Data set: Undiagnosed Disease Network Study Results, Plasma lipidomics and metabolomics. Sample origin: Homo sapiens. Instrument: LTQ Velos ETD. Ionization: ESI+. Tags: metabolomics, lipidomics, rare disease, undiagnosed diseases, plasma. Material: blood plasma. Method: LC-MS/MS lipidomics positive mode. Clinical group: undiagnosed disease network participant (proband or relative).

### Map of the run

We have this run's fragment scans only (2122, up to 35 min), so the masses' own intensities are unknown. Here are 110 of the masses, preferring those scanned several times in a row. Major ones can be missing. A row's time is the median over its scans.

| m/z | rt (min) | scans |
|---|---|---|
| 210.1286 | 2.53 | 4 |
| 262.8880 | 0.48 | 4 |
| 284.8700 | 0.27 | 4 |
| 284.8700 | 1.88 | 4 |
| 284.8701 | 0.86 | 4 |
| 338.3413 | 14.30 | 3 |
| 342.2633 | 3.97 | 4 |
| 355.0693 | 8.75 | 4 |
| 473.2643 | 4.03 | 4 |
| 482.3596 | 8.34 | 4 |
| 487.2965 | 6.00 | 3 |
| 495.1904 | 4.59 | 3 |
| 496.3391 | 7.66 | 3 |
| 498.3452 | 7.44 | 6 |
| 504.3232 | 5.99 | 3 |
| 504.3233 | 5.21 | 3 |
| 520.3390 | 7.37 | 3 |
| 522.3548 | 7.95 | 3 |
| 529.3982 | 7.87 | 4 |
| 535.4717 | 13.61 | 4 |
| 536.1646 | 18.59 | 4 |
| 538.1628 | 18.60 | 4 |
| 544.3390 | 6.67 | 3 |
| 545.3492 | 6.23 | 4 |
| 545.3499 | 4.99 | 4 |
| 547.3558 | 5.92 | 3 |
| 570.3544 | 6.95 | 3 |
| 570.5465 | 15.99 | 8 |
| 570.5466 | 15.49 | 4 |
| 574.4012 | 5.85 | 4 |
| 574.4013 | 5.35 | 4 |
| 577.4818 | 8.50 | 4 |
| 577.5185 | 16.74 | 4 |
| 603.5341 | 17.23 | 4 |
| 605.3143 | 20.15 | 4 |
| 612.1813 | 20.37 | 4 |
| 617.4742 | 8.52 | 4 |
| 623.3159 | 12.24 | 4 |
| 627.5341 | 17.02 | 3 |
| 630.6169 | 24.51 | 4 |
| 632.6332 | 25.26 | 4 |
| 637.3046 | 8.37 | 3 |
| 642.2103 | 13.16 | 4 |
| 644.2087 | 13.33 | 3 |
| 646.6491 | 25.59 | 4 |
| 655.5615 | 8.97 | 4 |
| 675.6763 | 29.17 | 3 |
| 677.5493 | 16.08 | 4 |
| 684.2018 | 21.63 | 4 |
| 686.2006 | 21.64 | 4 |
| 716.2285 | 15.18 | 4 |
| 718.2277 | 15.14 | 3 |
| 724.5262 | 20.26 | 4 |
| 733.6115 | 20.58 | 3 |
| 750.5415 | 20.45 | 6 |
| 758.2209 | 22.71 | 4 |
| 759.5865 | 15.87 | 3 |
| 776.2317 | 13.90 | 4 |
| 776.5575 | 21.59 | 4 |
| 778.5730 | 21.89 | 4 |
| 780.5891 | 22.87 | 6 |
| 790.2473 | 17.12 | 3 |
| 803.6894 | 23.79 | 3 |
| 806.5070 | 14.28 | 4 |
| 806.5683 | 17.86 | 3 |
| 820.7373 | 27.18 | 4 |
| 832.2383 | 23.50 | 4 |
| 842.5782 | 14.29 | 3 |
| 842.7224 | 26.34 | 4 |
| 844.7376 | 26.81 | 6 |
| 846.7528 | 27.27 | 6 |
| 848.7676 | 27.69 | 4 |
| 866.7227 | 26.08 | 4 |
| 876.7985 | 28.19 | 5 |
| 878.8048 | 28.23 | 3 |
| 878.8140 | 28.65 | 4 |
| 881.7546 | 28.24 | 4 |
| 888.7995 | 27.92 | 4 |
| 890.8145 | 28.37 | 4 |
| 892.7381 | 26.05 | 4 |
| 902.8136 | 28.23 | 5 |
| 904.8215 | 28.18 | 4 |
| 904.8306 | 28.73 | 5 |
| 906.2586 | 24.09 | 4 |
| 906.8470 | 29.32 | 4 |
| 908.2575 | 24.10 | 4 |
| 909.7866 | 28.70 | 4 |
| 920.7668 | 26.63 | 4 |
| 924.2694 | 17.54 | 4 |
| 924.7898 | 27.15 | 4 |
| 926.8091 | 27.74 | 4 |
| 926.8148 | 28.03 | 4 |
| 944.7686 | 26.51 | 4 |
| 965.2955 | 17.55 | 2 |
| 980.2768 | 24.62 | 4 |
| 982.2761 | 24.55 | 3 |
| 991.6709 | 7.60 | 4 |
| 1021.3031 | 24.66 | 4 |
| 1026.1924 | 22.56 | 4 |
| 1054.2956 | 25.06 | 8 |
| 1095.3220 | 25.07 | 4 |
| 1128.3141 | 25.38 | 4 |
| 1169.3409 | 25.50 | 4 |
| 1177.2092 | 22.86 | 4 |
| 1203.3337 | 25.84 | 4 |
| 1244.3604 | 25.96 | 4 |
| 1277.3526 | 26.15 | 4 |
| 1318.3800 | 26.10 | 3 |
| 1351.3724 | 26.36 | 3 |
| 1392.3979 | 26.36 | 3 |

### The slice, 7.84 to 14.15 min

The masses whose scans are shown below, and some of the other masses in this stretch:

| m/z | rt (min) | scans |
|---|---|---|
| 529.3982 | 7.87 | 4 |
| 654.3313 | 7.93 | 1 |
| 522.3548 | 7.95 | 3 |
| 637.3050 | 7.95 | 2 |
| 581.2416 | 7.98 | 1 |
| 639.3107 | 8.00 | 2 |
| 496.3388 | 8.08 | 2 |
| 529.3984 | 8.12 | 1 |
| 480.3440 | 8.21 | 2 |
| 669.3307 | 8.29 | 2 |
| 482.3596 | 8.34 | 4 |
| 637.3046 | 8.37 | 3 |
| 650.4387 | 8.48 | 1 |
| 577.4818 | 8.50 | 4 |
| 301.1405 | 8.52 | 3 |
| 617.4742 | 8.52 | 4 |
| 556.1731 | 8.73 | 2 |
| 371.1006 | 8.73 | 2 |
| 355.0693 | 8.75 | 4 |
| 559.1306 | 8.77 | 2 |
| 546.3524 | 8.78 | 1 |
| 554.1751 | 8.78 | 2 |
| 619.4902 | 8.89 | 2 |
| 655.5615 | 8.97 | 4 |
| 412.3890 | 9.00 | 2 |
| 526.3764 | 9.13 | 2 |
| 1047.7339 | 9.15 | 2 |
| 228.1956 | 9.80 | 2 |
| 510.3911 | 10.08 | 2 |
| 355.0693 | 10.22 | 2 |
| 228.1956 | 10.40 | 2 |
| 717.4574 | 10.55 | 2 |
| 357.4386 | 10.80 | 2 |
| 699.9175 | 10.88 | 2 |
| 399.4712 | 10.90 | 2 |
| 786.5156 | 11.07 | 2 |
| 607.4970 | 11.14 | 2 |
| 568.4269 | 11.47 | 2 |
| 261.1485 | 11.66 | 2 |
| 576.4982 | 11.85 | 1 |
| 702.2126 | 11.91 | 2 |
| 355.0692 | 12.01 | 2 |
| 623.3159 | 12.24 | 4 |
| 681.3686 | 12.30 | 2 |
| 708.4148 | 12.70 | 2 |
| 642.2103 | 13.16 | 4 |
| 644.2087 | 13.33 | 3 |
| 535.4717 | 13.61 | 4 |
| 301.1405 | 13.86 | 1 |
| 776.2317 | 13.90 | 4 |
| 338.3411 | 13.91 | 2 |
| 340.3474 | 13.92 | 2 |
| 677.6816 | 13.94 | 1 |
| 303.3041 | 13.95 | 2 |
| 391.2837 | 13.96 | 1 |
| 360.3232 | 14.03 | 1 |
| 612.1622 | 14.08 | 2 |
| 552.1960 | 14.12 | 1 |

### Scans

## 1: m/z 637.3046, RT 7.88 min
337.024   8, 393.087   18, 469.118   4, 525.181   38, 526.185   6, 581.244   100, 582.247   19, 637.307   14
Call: Ion formula probably C33H51O8P2+. Confidence 0.58.
Chance of each structure for C33H50O8P2 [M+H]+:
CC(C)(C)c1ccc(OP2(=O)OCC3(CO2)COP(=O)(Oc2ccc(C(C)(C)C)cc2C(C)(C)C)OC3)c(C(C)(C)C)c1: 0.47
none of these: 0.53
Fragment ions:
337.024: C11H15O8P2+
393.087: C15H23O8P2+
469.118: C21H27O8P2+
525.181: C25H35O8P2+
581.244: C29H43O8P2+ (C4H8 lost)
637.307: C33H51O8P2+ precursor

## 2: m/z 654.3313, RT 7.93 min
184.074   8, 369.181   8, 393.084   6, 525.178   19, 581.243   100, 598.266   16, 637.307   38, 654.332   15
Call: Ion formula probably C33H54NO8P2+. Confidence 0.58.
Chance of each structure for C33H50O8P2 [M+NH4]+:
CC(C)(C)c1ccc(OP2(=O)OCC3(CO2)COP(=O)(Oc2ccc(C(C)(C)C)cc2C(C)(C)C)OC3)c(C(C)(C)C)c1: 0.33
none of these: 0.67
Fragment ions:
184.074: C5H15NO4P+
369.181: C19H30O5P+
581.243: C29H43O8P2+ (C4H11N lost)
637.307: C33H51O8P2+ (NH3 lost)
654.332: C33H54NO8P2+ precursor

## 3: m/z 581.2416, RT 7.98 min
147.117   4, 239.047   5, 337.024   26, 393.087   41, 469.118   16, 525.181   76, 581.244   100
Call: Ranked ion formulas (unconfirmed): C29H43O8P2+ 0.24. Mass differences fit C4H8 to 525.181. Low-mass fragments fit 147.117 C11H15+.

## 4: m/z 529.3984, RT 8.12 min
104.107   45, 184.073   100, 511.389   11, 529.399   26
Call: Ranked ion formulas (unconfirmed): C32H53N2O4+ 0.89. If right, neutral C32H52N2O4, [M+H]+. If C32H53N2O4+: peaks explained: 511.389 C32H51N2O3+, 104.107 C5H14NO+. Mass differences fit H2O to 511.389.

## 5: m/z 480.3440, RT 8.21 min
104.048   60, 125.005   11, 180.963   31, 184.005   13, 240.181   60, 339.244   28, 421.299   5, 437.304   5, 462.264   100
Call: Ion formula C24H51NO6P+; adduct and structure open. This scan alone may not settle the call. Some main peaks are unassigned, so the spectrum may be mixed.

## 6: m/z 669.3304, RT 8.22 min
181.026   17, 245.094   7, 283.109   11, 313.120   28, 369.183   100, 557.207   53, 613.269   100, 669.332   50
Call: Ranked ion formulas (unconfirmed): C34H55O9P2+ 0.18. Mass differences fit C4H8 to 613.269.

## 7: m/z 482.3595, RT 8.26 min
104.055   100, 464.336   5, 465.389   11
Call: Ion formula C24H53NO6P+; adduct and structure open. This scan alone may not settle the call. Some main peaks are unassigned, so the spectrum may be mixed.

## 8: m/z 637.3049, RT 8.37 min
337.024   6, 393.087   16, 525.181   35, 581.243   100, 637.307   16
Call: Ranked ion formulas (unconfirmed): C29H49O15+ 0.87. If right, neutral C29H48O15, [M+H]+. If C29H49O15+: peaks explained: 581.243 C25H41O15+, 525.181 C21H33O15+, 393.087 C11H21O15+. Mass differences fit C4H8 to 581.243.

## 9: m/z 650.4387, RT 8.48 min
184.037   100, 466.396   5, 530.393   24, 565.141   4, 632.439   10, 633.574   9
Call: Likely the lipid PC 25:1;O (C33H64NO9P, [M+H]+). This scan alone may not settle the call. Confidence 0.77.
Fragment ions:
184.037: C4H11NO5P+

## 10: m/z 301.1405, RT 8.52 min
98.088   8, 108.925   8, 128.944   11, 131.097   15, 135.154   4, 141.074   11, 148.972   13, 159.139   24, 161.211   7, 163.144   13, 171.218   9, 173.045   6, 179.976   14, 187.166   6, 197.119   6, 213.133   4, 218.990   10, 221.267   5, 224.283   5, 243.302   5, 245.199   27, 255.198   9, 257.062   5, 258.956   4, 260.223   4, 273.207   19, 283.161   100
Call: Ion formula probably C16H22NaO4+. This scan alone may not settle the call.

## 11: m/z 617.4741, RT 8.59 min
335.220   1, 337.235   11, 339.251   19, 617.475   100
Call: Ion formula probably C36H66NaO6+. Confidence 0.68.
Fragment ions:
335.220: C18H32NaO4+
337.235: C18H34NaO4+
339.251: C18H36NaO4+
617.475: C36H66NaO6+ precursor

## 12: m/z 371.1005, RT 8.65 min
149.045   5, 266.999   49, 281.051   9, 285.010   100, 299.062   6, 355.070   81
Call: Reads as siloxane background ion. This scan alone may not settle the call. Confidence 0.93.

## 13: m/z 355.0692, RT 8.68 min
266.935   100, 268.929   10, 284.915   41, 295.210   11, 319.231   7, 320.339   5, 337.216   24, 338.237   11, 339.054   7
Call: Reads as siloxane background ion. This scan alone may not settle the call. Confidence 0.93.

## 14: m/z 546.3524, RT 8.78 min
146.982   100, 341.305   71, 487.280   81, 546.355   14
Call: Likely the lipid LPC 18:0 (C26H54NO7P, [M+Na]+). Confidence 0.73.
Fragment ions:
146.982: C2H5NaO4P+
341.305: C21H41O3+
487.280: C23H45NaO7P+ (C3H9N lost)
546.355: C26H54NNaO7P+ precursor

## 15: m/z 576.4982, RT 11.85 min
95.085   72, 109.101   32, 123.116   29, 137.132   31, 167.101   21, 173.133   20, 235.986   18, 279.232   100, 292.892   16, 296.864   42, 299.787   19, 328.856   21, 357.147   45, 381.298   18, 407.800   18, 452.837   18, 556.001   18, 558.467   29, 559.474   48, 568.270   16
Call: Ion formula C36H66NO4+; adduct and structure open. Confidence 0.95.
Fragment ions:
95.085: C7H11+
109.101: C8H13+
123.116: C9H15+
137.132: C10H17+
173.133: C13H17+
279.232: C18H31O2+
558.467: C36H62O4+•
559.474: C36H63O4+ (NH3 lost)

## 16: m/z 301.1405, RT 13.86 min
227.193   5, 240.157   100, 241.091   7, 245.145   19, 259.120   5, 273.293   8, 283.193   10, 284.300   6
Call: Ion formula probably C16H22NaO4+. This scan alone may not settle the call. Some main peaks are unassigned, so the spectrum may be mixed.

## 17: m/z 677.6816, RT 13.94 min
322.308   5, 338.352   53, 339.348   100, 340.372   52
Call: Ion formula probably C44H87N2O2+. The selected precursor is its M+2 isotope peak.

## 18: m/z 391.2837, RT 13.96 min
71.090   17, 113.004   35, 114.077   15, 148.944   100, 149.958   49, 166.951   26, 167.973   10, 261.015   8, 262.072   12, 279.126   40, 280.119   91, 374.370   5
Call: Ion formula probably C24H39O4+. This scan alone may not settle the call. Some main peaks are unassigned, so the spectrum may be mixed.

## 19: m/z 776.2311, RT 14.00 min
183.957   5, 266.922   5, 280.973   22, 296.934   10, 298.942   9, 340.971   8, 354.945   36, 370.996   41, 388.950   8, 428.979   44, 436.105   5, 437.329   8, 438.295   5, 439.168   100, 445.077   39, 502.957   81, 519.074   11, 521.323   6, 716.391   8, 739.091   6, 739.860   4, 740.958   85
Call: Reads as siloxane background ion. This scan alone may not settle the call. Confidence 0.93.

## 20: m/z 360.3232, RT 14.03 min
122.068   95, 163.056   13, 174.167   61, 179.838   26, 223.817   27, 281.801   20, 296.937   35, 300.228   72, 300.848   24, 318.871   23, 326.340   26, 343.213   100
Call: Ion formula probably C22H43NNaO+. This ion alone may not settle the call.

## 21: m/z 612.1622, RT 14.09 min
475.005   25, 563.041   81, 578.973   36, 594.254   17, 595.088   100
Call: Reads as siloxane background ion. This scan alone may not settle the call. Confidence 0.93.

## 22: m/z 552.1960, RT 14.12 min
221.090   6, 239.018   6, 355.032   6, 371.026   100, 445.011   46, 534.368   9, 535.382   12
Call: Reads as siloxane background ion. This scan alone may not settle the call. Confidence 0.93.

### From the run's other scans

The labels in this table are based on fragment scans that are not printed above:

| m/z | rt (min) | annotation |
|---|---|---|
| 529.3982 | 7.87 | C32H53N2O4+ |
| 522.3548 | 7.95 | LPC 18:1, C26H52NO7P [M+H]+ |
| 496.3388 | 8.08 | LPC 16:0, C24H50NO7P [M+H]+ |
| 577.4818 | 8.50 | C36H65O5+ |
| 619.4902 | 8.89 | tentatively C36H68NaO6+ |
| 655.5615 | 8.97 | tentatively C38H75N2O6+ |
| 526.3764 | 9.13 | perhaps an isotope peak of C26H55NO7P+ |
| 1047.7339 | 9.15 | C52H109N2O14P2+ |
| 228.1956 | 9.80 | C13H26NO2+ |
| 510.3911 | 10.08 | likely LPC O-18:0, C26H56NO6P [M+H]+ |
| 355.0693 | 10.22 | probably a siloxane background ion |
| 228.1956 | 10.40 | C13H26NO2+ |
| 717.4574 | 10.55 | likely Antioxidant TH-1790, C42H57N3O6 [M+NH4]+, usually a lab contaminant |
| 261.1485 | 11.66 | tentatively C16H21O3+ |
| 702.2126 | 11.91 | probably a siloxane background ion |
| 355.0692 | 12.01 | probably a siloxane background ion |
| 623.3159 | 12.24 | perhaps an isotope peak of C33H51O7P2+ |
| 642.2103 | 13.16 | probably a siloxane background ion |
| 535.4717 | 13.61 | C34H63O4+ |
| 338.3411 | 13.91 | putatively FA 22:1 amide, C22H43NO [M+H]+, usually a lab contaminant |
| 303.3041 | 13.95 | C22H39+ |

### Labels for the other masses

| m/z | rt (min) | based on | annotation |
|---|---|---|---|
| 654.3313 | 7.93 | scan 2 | tentatively C33H54NO8P2+ |
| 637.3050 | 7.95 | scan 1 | tentatively C33H51O8P2+ |
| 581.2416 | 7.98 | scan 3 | unknown |
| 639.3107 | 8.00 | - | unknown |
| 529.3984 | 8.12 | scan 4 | unknown |
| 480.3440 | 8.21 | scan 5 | probably C24H51NO6P+ (the spectrum may be mixed) |
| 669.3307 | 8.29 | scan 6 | unknown |
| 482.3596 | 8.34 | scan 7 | probably C24H53NO6P+ (the spectrum may be mixed) |
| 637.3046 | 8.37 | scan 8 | unknown |
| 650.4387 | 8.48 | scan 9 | likely PC 25:1;O, C33H64NO9P [M+H]+ |
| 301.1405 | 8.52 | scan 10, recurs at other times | tentatively C16H22NaO4+ (perhaps background, or a peak's tail) |
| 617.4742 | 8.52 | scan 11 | tentatively C36H66NaO6+ |
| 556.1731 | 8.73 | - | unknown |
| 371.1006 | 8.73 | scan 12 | probably a siloxane background ion |
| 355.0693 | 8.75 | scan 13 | probably a siloxane background ion |
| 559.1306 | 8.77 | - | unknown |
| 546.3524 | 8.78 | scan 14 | likely LPC 18:0, C26H54NO7P [M+Na]+ |
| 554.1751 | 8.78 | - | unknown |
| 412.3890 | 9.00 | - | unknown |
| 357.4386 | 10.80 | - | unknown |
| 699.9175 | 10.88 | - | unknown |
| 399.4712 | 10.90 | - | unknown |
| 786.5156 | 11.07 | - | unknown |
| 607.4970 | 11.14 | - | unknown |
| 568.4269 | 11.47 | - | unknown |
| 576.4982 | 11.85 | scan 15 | C36H66NO4+ |
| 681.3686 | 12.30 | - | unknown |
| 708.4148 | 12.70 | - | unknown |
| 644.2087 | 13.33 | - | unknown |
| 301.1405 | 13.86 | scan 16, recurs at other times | tentatively C16H22NaO4+ (the spectrum may be mixed) (perhaps background, or a peak's tail) |
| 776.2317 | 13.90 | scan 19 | probably a siloxane background ion |
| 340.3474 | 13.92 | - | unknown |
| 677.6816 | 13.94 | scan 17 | perhaps an isotope peak of C44H87N2O2+ |
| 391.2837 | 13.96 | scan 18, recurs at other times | tentatively C24H39O4+ (the spectrum may be mixed) (perhaps background, or a peak's tail) |
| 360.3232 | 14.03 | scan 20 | tentatively C22H43NNaO+ |
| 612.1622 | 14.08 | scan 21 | probably a siloxane background ion |
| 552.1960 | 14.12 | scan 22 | probably a siloxane background ion |